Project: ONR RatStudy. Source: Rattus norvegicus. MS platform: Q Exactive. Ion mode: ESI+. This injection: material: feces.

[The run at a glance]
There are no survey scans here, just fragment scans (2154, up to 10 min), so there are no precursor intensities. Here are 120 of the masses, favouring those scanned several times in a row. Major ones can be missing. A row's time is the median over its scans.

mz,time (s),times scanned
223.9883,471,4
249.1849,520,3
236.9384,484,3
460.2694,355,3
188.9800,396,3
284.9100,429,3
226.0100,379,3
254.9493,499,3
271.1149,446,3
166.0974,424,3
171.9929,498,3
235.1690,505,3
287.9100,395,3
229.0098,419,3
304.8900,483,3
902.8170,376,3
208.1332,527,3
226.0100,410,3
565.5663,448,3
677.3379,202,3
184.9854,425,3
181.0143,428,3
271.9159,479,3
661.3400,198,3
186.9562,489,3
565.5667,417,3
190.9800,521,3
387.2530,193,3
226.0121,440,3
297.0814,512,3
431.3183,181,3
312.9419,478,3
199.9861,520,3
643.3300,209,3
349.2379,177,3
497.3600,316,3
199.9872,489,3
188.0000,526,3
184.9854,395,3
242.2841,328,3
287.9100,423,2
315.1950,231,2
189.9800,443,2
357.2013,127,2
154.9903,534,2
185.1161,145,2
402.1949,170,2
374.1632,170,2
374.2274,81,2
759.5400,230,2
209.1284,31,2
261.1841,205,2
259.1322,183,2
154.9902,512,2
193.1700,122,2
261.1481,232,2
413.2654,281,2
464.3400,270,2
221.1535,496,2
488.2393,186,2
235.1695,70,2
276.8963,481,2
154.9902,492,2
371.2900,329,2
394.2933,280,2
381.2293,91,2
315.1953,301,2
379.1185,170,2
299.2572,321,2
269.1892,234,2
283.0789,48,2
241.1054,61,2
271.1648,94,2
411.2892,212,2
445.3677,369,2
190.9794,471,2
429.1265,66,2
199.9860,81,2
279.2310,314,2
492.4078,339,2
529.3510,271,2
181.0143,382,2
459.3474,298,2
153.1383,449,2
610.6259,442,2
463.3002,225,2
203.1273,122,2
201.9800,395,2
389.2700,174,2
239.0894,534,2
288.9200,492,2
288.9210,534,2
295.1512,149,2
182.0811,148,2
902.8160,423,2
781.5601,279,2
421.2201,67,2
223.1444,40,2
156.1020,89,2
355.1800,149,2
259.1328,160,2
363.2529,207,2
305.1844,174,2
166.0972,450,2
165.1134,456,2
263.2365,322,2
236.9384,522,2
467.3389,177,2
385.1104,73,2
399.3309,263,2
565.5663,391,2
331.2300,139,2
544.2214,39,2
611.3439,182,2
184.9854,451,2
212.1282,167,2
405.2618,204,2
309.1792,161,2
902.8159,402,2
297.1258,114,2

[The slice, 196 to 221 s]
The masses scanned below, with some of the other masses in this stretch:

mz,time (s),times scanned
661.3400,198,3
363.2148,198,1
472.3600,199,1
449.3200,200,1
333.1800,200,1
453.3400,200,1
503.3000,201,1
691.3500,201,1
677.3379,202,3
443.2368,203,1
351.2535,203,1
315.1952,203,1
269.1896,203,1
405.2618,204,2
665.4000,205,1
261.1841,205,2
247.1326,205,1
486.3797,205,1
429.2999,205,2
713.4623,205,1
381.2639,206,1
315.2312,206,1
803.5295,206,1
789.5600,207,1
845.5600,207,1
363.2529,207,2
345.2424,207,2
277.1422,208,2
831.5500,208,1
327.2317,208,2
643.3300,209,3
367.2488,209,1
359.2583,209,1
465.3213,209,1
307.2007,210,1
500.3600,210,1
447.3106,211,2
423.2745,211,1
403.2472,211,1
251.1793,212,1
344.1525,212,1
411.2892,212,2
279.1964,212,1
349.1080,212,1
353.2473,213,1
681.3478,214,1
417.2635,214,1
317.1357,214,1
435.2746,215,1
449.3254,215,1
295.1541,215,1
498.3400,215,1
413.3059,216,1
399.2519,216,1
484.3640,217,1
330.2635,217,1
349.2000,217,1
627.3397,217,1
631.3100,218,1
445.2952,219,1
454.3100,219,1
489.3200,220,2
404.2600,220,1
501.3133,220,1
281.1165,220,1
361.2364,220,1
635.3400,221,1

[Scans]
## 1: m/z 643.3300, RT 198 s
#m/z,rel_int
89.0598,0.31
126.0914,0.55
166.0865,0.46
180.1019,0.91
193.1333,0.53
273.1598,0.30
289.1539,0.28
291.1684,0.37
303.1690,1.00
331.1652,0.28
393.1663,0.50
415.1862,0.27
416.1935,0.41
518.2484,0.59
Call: Best ion formula, uncertain: C33H47N4O9+. This scan alone may not settle the call. Estimated probability 0.61.
Fragment ions: 126.0914: C7H12NO+; 166.0865: C9H12NO2+; 180.1019: C10H14NO2+; 193.1333: C11H17N2O+; 273.1598: C16H21N2O2+; 289.1539: C16H21N2O3+; 303.1690: C17H23N2O3+; 331.1652: C18H23N2O4+; 393.1663: C19H25N2O7+; 415.1862: C22H27N2O6+; 518.2484: C26H36N3O8+

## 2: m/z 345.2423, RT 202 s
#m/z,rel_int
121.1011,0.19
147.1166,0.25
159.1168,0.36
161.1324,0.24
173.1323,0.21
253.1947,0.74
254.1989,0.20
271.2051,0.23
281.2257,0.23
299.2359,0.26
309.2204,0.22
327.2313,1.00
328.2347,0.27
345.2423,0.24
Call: Level 3: related to the [M+H-H2O]+ ion of a known compound, CC1(C(=O)O)CCCC2(C)C1CCC13CC(CCC21)C1(CO)OC31, with +C2H4 (+28.0313 Da). That gives C22H33O3+. The formula is firmer than the structure.
Fragment ions: 147.1166: C11H15+; 159.1168: C12H15+; 161.1324: C12H17+; 173.1323: C13H17+; 253.1947: C19H25+ loss of C3H8O3; 271.2051: C19H27O+ loss of C3H6O2; 281.2257: C21H29+ loss of CH2O2 + H2O; 299.2359: C21H31O+ loss of CH2O2; 309.2204: C22H29O+ loss of 2 H2O; 327.2313: C22H31O2+ loss of H2O; 345.2423: C22H33O3+ (precursor)

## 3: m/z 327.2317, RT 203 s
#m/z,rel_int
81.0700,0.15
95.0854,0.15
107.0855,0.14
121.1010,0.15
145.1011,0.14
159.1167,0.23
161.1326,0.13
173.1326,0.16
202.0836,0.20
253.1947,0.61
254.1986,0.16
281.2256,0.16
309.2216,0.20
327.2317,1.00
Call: The ion is C22H31O2+. Estimated probability 1.00.
Fragment ions: 81.0700: C6H9+; 95.0854: C7H11+; 107.0855: C8H11+; 145.1011: C11H13+; 159.1167: C12H15+; 161.1326: C12H17+; 173.1326: C13H17+; 253.1947: C19H25+ loss of C3H6O2; 281.2256: C21H29+ loss of CH2O2; 309.2216: C22H29O+ loss of H2O; 327.2317: C22H31O2+ (precursor)

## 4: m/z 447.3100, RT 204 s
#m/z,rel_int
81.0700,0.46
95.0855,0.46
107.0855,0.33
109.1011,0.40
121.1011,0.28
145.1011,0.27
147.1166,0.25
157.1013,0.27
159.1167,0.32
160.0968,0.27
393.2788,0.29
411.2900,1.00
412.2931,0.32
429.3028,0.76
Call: The ion is C27H43O5+. Estimated probability 1.00.
Fragment ions: 81.0700: C6H9+; 95.0855: C7H11+; 107.0855: C8H11+; 109.1011: C8H13+; 145.1011: C11H13+; 147.1166: C11H15+; 157.1013: C12H13+; 159.1167: C12H15+; 393.2788: C27H37O2+ loss of 3 H2O; 411.2900: C27H39O3+ loss of 2 H2O

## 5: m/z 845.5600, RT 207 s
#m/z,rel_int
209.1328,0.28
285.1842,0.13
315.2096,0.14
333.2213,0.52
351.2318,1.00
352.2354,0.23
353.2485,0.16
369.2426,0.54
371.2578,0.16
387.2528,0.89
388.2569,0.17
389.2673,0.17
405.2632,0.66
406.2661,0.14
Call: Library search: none. No confident formula.

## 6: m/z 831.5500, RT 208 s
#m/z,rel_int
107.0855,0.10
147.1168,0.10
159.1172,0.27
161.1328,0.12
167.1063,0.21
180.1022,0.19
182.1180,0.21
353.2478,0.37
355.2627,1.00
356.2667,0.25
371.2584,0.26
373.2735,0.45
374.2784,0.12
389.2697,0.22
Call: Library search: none. No confident formula. Low-mass fragments fit 161.1328 C12H17+, 159.1172 C12H15+, 147.1168 C11H15+, 107.0855 C8H11+.

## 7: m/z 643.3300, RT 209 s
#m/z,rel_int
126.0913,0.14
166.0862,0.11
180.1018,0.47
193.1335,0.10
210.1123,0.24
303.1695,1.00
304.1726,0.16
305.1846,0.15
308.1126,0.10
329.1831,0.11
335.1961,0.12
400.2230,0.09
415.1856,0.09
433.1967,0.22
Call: Best ion formula, uncertain: C33H47N4O9+. This scan alone may not settle the call. Estimated probability 0.69.
Fragment ions: 126.0913: C7H12NO+; 166.0862: C9H12NO2+; 180.1018: C10H14NO2+; 193.1335: C11H17N2O+; 210.1123: C11H16NO3+; 303.1695: C17H23N2O3+; 305.1846: C17H25N2O3+; 308.1126: C15H18NO6+; 335.1961: C18H27N2O4+; 400.2230: C22H30N3O4+; 415.1856: C22H27N2O6+; 433.1967: C22H29N2O7+

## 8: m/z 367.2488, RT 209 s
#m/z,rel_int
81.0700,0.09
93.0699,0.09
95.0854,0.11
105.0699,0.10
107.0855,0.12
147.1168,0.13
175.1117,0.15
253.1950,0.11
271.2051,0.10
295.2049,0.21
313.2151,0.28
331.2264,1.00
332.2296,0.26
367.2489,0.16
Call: Likely formula C21H34O5 ([M+H]+, ion C21H35O5+). Estimated probability 0.97. Likely class: Steroids and steroid derivatives.
Fragment ions: 81.0700: C6H9+; 93.0699: C7H9+; 95.0854: C7H11+; 105.0699: C8H9+; 107.0855: C8H11+; 147.1168: C11H15+; 175.1117: C12H15O+; 253.1950: C19H25+; 271.2051: C19H27O+; 295.2049: C21H27O+; 313.2151: C21H29O2+ loss of 3 H2O; 331.2264: C21H31O3+ loss of 2 H2O; 367.2489: C21H35O5+ (precursor)
Structure candidates for C21H34O5 [M+H]+, most likely first: Cortolone, CC12CCC(O)CC1CCC1C2C(=O)CC2(C)C1CCC2(O)C(O)CO 0.36; CC12CC(=O)C3C(CCC4C(O)C(O)CCC43C)C1CCC2C(O)CO (in silico) 0.03; other 0.61

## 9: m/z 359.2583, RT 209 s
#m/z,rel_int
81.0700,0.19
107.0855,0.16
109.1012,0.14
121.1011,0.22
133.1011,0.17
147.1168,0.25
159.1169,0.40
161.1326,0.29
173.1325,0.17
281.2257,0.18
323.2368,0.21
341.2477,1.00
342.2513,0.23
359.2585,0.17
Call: The ion is C23H35O3+. Estimated probability 1.00.
Fragment ions: 81.0700: C6H9+; 107.0855: C8H11+; 109.1012: C8H13+; 147.1168: C11H15+; 159.1169: C12H15+; 161.1326: C12H17+; 173.1325: C13H17+; 281.2257: C21H29+ loss of C2H6O3; 323.2368: C23H31O+ loss of 2 H2O; 341.2477: C23H33O2+ loss of H2O; 359.2585: C23H35O3+ (precursor)

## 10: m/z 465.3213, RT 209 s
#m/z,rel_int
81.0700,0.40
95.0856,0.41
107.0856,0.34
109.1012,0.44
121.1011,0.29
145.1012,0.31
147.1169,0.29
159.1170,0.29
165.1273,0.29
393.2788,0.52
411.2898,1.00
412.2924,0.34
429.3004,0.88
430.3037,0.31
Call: Likely formula C27H44O6 ([M+H]+, ion C27H45O6+). Estimated probability 0.71.
Fragment ions: 81.0700: C6H9+; 95.0856: C7H11+; 107.0856: C8H11+; 109.1012: C8H13+; 145.1012: C11H13+; 147.1169: C11H15+; 159.1170: C12H15+; 165.1273: C11H17O+; 393.2788: C27H37O2+; 411.2898: C27H39O3+ loss of 3 H2O; 429.3004: C27H41O4+ loss of 2 H2O
Structure candidates for C27H44O6 [M+H]+, most likely first: Ecdysone, CC(C(O)CCC(C)(C)O)C1CCC2(O)C3=CC(=O)C4CC(O)C(O)CC4(C)C3CCC12C 0.11; 2-Deoxy-20-hydroxyecdysone, CC(C)(O)CCC(O)C(C)(O)C1CCC2(O)C3=CC(=O)C4CC(O)CCC4(C)C3CCC12C 0.04; other 0.85

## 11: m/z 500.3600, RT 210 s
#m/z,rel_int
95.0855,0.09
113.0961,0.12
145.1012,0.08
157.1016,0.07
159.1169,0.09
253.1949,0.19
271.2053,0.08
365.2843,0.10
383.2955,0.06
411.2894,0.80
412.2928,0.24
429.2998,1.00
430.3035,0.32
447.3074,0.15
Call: [M+NH4]+ of C27H46O7; a weak lead is CC(CCC(=O)C(O)C(O)CO)C1CCC2C3C(O)CC4CC(O)CCC4(C)C3CC(O)C12C or something close to it. Estimated probability 0.50.
Fragment ions: 95.0855: C7H11+; 113.0961: C7H13O+; 145.1012: C11H13+; 157.1016: C12H13+; 159.1169: C12H15+; 253.1949: C19H25+; 271.2053: C19H27O+; 365.2843: C26H37O+; 383.2955: C26H39O2+; 411.2894: C27H39O3+; 429.2998: C27H41O4+

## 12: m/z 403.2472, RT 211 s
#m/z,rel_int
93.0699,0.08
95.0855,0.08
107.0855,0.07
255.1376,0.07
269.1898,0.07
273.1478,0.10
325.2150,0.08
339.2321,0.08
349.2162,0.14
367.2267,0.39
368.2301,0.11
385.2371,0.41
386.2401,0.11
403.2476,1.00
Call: Likely formula C24H34O5 ([M+H]+, ion C24H35O5+). Estimated probability 0.82.
Fragment ions: 93.0699: C7H9+; 95.0855: C7H11+; 107.0855: C8H11+; 255.1376: C17H19O2+; 269.1898: C19H25O+; 273.1478: C17H21O3+; 325.2150: C22H29O2+ loss of C2H6O3; 339.2321: C23H31O2+ loss of CH2O2 + H2O; 349.2162: C24H29O2+ loss of 3 H2O; 367.2267: C24H31O3+ loss of 2 H2O; 385.2371: C24H33O4+ loss of H2O; 403.2476: C24H35O5+ (precursor)
Structure candidates for C24H34O5 [M+H]+, most likely first: Lucidone A, CC(=O)C1CC(=O)C2(C)C3=C(C(=O)CC12C)C1(C)CCC(O)C(C)(C)C1CC3O 0.24; CC(CCC(=O)O)C1CCC2C3CC(=O)C4CC(=O)CCC4(C)C3CC(=O)C12C 0.13; CC(=O)C1(C)C(=O)OC2CC3C4CCC5CC(O)CCC5(C)C4CC(=O)C3(C)C21 0.04; 3,12,15-Trioxo-5beta-cholan-24-oic Acid, CC(CCC(=O)O)C1CC(=O)C2C3CCC4CC(=O)CCC4(C)C3CC(=O)C12C 0.04; Applanone D, CC(=O)C1CC(O)C2(C)C1(C)C(=O)C=C1C3(C)CCC(O)C(C)(C)C3CC3OC132 0.03; other 0.52

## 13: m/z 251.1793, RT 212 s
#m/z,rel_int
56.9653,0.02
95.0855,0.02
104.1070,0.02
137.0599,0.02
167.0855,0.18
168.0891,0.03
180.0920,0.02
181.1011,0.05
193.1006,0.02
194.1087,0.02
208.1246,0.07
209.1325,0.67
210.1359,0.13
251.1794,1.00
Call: The ion is C19H23+. Estimated probability 1.00.
Fragment ions: 167.0855: C13H11+ loss of C6H12; 181.1011: C14H13+ loss of C5H10; 209.1325: C16H17+ loss of C3H6; 251.1794: C19H23+ (precursor)

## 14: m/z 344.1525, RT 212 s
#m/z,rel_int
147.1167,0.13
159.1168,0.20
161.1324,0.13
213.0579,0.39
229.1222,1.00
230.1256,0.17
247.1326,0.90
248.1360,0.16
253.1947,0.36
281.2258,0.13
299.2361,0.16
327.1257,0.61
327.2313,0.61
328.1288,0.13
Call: Likely formula C16H22O5S ([M+NH4]+, ion C16H26NO5S+). Estimated probability 0.96.
Fragment ions: 147.1167: C11H15+; 159.1168: C12H15+; 161.1324: C12H17+; 213.0579: C10H13O3S+; 229.1222: C15H17O2+; 247.1326: C15H19O3+; 327.1257: C16H23O5S+ loss of NH3

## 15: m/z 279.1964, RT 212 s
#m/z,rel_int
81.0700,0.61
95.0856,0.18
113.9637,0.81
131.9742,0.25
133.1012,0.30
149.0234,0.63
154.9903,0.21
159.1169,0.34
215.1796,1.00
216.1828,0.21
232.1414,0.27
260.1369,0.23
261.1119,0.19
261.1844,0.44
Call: The ion is C17H27O3+. Estimated probability 0.99.
Fragment ions: 81.0700: C6H9+; 95.0856: C7H11+; 159.1169: C12H15+; 215.1796: C16H23+ loss of CH2O2 + H2O; 261.1844: C17H25O2+ loss of H2O

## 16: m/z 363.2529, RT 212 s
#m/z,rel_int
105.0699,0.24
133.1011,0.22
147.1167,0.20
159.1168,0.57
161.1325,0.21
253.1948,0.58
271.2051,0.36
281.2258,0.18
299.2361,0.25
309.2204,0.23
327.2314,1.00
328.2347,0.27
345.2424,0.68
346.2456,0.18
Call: Likely formula C22H34O4 ([M+H]+, ion C22H35O4+). Estimated probability 0.84. Likely class: Steroids and steroid derivatives.
Fragment ions: 105.0699: C8H9+; 147.1167: C11H15+; 159.1168: C12H15+; 161.1325: C12H17+; 253.1948: C19H25+; 271.2051: C19H27O+ loss of C3H8O3; 281.2258: C21H29+; 299.2361: C21H31O+ loss of CH2O2 + H2O; 309.2204: C22H29O+ loss of 3 H2O; 327.2314: C22H31O2+ loss of 2 H2O; 345.2424: C22H33O3+ loss of H2O
Structure candidates, most likely first: Dinorhyocholic acid, CC(C(=O)O)C1CCC2C3C(O)C(O)C4CC(O)CCC4(C)C3CCC12C as [M+H-H2O]+ 0.12; CC1C(=O)OC2CC3C4CCC5CC(O)C(O)CC5(C)C4CCC3(C)C21 as [M+H]+ 0.09; CC(C(=O)O)C1CCC2C3CCC4CC(O)CCC4(C)C3C(=O)CC12C as [M+H]+ 0.08; Dinoravicholic acid, CC(C(=O)O)C1C(O)CC2C3C(O)CC4CC(O)CCC4(C)C3CCC21C as [M+H-H2O]+ 0.07; other 0.64

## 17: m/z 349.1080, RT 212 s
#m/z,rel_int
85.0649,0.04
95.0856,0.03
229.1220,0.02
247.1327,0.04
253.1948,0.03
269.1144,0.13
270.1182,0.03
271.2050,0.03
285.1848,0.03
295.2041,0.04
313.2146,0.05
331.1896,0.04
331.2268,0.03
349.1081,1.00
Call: Appears at about the same time as scan 14, and together they fit one molecule, C16H22O5S, as [M+NH4]+ there and [M+Na]+ here. That would make the ion C16H22NaO5S+.
Fragment ions: 85.0649: C5H9O+; 95.0856: C7H11+; 247.1327: C15H19O3+; 269.1144: C15H18NaO3+ loss of CH4O2S; 349.1081: C16H22NaO5S+ (precursor)

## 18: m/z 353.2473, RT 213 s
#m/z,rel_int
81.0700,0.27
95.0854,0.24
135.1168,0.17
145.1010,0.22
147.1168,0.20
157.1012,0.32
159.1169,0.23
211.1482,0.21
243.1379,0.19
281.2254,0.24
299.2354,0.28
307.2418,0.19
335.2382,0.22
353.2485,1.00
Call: The ion is C24H33O2+. Estimated probability 1.00. Likely class: Steroids and steroid derivatives. Possibly formed in the source.
Fragment ions: 81.0700: C6H9+; 95.0854: C7H11+; 135.1168: C10H15+; 145.1010: C11H13+; 147.1168: C11H15+; 157.1012: C12H13+; 159.1169: C12H15+; 211.1482: C16H19+; 243.1379: C16H19O2+; 281.2254: C21H29+ loss of C3H4O2; 299.2354: C21H31O+ loss of C3H2O; 307.2418: C23H31+ loss of CH2O2; 335.2382: C24H31O+ loss of H2O; 353.2485: C24H33O2+ (precursor)

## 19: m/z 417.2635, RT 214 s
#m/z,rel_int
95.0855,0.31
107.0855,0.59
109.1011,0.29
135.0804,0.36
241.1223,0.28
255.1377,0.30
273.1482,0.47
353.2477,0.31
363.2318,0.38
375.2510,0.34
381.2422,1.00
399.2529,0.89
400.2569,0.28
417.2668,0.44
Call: The ion is C25H37O5+. Estimated probability 1.00. Likely class: Prenol lipids.
Fragment ions: 95.0855: C7H11+; 107.0855: C8H11+; 109.1011: C8H13+; 135.0804: C9H11O+; 241.1223: C16H17O2+; 255.1377: C17H19O2+; 273.1482: C17H21O3+; 353.2477: C24H33O2+ loss of CH2O2 + H2O; 363.2318: C25H31O2+ loss of 3 H2O; 375.2510: C23H35O4+ loss of C2H2O; 381.2422: C25H33O3+ loss of 2 H2O; 399.2529: C25H35O4+ loss of H2O; 417.2668: C25H37O5+ (precursor)

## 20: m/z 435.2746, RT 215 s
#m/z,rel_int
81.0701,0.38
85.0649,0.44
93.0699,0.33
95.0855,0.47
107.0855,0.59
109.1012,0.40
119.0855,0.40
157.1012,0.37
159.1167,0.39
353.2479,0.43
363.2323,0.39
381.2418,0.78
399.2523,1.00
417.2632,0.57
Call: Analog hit: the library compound | CC(CCC(=O)O)C1CCC2C3C(=O)C(O)C4CC(O)CCC4(C)C3CCC12C | [M+H]+ | delta +27.9949 | +CO. So [M+H]+ of C25H38O6. The scaffold is a hypothesis.
Fragment ions: 81.0701: C6H9+; 93.0699: C7H9+; 95.0855: C7H11+; 107.0855: C8H11+; 109.1012: C8H13+; 119.0855: C9H11+; 157.1012: C12H13+; 159.1167: C12H15+; 353.2479: C24H33O2+; 363.2323: C25H31O2+; 381.2418: C25H33O3+ loss of 3 H2O; 399.2523: C25H35O4+ loss of 2 H2O; 417.2632: C25H37O5+ loss of H2O

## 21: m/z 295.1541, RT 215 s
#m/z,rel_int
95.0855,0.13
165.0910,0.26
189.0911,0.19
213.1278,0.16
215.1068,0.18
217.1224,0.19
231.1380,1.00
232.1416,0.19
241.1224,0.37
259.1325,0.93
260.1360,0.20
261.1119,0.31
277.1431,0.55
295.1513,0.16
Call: Likely formula C16H22O5 ([M+H]+, ion C16H23O5+). Estimated probability 0.77.
Fragment ions: 95.0855: C7H11+; 165.0910: C10H13O2+; 189.0911: C12H13O2+; 213.1278: C15H17O+; 215.1068: C14H15O2+; 217.1224: C14H17O2+ loss of C2H6O3; 231.1380: C15H19O2+ loss of CH2O2 + H2O; 241.1224: C16H17O2+ loss of 3 H2O; 259.1325: C16H19O3+ loss of 2 H2O; 261.1119: C15H17O4+; 277.1431: C16H21O4+ loss of H2O; 295.1513: C16H23O5+ (precursor)
Structure candidates for C16H22O5 [M+H]+, most likely first: Tocopheronic acid, CC1=C(C)C(=O)C(CCC(C)(O)CCC(=O)O)=C(C)C1=O 0.48; other 0.52

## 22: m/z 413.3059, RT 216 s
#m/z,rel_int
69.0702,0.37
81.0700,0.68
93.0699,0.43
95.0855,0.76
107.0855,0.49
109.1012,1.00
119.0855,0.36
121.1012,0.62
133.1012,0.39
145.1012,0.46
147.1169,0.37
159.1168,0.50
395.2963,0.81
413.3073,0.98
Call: Level 3: related to the [M+H-H2O]+ ion of 9-acetyl-17-hydroxy-10,14-dimethyl-20-oxahexacyclo[11.9.0.0<2,10>.0<4,9>.0<14, 19>.0<19,21>]docosane, CC(=O)C12CCCCC1CC1C3CC4OC45CC(O)CCC5(C)C3CCC12C, with +C2H4O (+44.0262 Da). Ion formula C27H41O3+. Treat the relationship as a lead only.
Fragment ions: 81.0700: C6H9+; 93.0699: C7H9+; 95.0855: C7H11+; 107.0855: C8H11+; 109.1012: C8H13+; 119.0855: C9H11+; 145.1012: C11H13+; 147.1169: C11H15+; 159.1168: C12H15+; 395.2963: C27H39O2+ loss of H2O; 413.3073: C27H41O3+ (precursor)

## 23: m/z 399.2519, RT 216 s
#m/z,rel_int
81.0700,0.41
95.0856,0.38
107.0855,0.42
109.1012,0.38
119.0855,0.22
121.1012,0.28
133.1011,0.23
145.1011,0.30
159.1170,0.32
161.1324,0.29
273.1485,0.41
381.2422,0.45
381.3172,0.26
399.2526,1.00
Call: Elutes with scan 20, and together they fit one molecule, C25H38O6, as [M+H]+ there and [M+H-2H2O]+ here. That would make the ion C25H35O4+.
Fragment ions: 81.0700: C6H9+; 95.0856: C7H11+; 107.0855: C8H11+; 109.1012: C8H13+; 119.0855: C9H11+; 145.1011: C11H13+; 159.1170: C12H15+; 161.1324: C12H17+; 273.1485: C17H21O3+; 381.2422: C25H33O3+ loss of H2O; 399.2526: C25H35O4+ (precursor)

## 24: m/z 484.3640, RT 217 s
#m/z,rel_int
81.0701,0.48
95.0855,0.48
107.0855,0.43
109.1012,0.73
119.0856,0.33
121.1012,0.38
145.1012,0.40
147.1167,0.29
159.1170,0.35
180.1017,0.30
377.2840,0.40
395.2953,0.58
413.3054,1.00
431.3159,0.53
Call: The ion is C27H50NO6+. Estimated probability 1.00.
Fragment ions: 81.0701: C6H9+; 95.0855: C7H11+; 107.0855: C8H11+; 109.1012: C8H13+; 119.0856: C9H11+; 145.1012: C11H13+; 147.1167: C11H15+; 159.1170: C12H15+; 180.1017: C10H14NO2+; 395.2953: C27H39O2+; 413.3054: C27H41O3+; 431.3159: C27H43O4+ loss of 2 H2O + NH3

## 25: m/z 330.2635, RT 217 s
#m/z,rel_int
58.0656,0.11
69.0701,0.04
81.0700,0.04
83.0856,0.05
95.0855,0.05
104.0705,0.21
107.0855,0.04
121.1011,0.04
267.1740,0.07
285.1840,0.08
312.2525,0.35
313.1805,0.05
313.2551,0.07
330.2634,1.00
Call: The ion is C18H36NO4+. Estimated probability 0.97.
Fragment ions: 58.0656: C3H8N+; 69.0701: C5H9+; 81.0700: C6H9+; 83.0856: C6H11+; 95.0855: C7H11+; 104.0705: C4H10NO2+; 107.0855: C8H11+; 312.2525: C18H34NO3+ loss of H2O; 330.2634: C18H36NO4+ (precursor)

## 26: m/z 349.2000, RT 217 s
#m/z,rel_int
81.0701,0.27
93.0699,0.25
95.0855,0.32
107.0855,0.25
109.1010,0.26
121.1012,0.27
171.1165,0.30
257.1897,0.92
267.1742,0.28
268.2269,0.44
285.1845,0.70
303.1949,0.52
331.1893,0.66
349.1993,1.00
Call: The ion is C20H29O5+. Estimated probability 1.00.
Fragment ions: 81.0701: C6H9+; 93.0699: C7H9+; 95.0855: C7H11+; 107.0855: C8H11+; 109.1010: C8H13+; 171.1165: C13H15+; 257.1897: C18H25O+ loss of C2H4O4; 267.1742: C19H23O+; 285.1845: C19H25O2+ loss of CH2O2 + H2O; 303.1949: C19H27O3+ loss of CH2O2; 331.1893: C20H27O4+ loss of H2O; 349.1993: C20H29O5+ (precursor)

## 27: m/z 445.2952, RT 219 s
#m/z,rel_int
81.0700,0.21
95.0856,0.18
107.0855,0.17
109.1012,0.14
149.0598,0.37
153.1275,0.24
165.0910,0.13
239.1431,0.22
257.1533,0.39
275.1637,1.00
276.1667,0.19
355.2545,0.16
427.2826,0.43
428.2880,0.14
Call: The ion is C27H41O5+. Estimated probability 0.99.
Fragment ions: 81.0700: C6H9+; 95.0856: C7H11+; 107.0855: C8H11+; 109.1012: C8H13+; 149.0598: C9H9O2+; 153.1275: C10H17O+; 165.0910: C10H13O2+; 239.1431: C17H19O+; 257.1533: C17H21O2+; 275.1637: C17H23O3+; 427.2826: C27H39O4+ loss of H2O

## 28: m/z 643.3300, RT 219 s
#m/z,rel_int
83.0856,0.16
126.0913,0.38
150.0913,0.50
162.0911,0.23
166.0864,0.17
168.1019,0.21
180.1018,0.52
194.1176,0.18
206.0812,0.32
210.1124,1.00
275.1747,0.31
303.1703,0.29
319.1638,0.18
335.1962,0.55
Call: Best ion formula, uncertain: C33H47N4O9+. This scan alone may not settle the call. Estimated probability 0.54.
Fragment ions: 83.0856: C6H11+; 126.0913: C7H12NO+; 150.0913: C9H12NO+; 162.0911: C10H12NO+; 166.0864: C9H12NO2+; 168.1019: C9H14NO2+; 180.1018: C10H14NO2+; 194.1176: C11H16NO2+; 206.0812: C11H12NO3+; 210.1124: C11H16NO3+; 275.1747: C16H23N2O2+; 303.1703: C17H23N2O3+; 319.1638: C17H23N2O4+; 335.1962: C18H27N2O4+

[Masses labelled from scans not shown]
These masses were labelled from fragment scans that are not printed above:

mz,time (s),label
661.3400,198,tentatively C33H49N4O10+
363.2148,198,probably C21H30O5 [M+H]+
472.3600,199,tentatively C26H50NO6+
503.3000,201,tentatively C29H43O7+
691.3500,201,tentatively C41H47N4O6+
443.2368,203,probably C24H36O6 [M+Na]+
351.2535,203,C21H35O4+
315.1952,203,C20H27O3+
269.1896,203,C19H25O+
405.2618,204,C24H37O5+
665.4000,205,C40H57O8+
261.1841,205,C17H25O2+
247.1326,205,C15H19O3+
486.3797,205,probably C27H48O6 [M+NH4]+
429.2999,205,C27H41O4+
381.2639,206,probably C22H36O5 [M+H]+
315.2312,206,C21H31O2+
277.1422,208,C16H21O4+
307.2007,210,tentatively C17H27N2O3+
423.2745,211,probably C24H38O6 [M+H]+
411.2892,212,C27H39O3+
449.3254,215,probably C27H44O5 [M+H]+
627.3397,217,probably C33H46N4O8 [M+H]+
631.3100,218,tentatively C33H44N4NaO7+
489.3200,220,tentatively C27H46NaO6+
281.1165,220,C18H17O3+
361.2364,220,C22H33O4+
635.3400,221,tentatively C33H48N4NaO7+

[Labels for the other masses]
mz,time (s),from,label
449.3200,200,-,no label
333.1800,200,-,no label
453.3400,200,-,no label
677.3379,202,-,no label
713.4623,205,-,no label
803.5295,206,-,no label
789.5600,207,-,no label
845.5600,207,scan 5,no label
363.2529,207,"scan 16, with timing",probably [M+H-H2O]+ of the molecule that gives 381.2639 (C22H36O5)
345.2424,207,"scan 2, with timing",probably [M+H-2H2O]+ of the molecule that gives 381.2639 (C22H36O5)
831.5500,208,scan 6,no label
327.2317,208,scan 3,C22H31O2+
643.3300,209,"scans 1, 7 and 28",tentatively C33H47N4O9+
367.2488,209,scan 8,probably C21H34O5 [M+H]+
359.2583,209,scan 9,C23H35O3+
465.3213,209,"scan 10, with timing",probably [M+H-H2O]+ of the molecule that gives 500.3600 (C27H46O7)
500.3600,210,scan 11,"tentatively CC(CCC(=O)C(O)C(O)CO)C1CCC2C3C(O)CC4CC(O)CCC4(C)C3CC(O)C12C or an isomer, C27H46O7 [M+NH4]+"
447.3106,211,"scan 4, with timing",probably [M+H-2H2O]+ of the molecule that gives 500.3600 (C27H46O7)
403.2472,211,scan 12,probably C24H34O5 [M+H]+
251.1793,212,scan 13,C19H23+
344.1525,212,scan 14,probably C16H22O5S [M+NH4]+
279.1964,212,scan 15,C17H27O3+
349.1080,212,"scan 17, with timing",probably [M+Na]+ of the molecule that gives 344.1525 (C16H22O5S)
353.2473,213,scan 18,C24H33O2+
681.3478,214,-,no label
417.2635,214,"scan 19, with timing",probably [M+H-H2O]+ of the molecule that gives 435.2746 (C25H38O6)
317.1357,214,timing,probably [M+Na]+ of the molecule that gives 295.1541 (C16H22O5)
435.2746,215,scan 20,probably C25H38O6 [M+H]+
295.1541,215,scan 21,probably C16H22O5 [M+H]+
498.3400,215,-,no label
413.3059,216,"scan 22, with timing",probably [M+H-2H2O]+ of the molecule that gives 449.3254 (C27H44O5)
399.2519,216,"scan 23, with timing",probably [M+H-2H2O]+ of the molecule that gives 435.2746 (C25H38O6)
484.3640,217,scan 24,C27H50NO6+
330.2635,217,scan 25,C18H36NO4+
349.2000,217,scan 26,C20H29O5+
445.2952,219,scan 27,C27H41O5+
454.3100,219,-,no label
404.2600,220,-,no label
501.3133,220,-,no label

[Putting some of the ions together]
- At 206 s, 3 masses probably come from one molecule, C22H36O5: 381.2639 [M+H]+, 363.2529 [M+H-H2O]+ and 345.2424 [M+H-2H2O]+.
- At 210 s, 3 masses probably come from one molecule, tentatively CC(CCC(=O)C(O)C(O)CO)C1CCC2C3C(O)CC4CC(O)CCC4(C)C3CC(O)C12C or an isomer (C27H46O7): 500.3600 [M+NH4]+, 465.3213 [M+H-H2O]+ and 447.3106 [M+H-2H2O]+.
- At 212 s, 2 masses probably come from one molecule, C16H22O5S: 344.1525 [M+NH4]+ and 349.1080 [M+Na]+.
- At 215 s, 3 masses probably come from one molecule, C25H38O6: 435.2746 [M+H]+, 417.2635 [M+H-H2O]+ and 399.2519 [M+H-2H2O]+.
- At 215 s, 2 masses probably come from one molecule, C27H44O5: 449.3254 [M+H]+ and 413.3059 [M+H-2H2O]+.
- At 215 s, 2 masses probably come from one molecule, C16H22O5: 295.1541 [M+H]+ and 317.1357 [M+Na]+.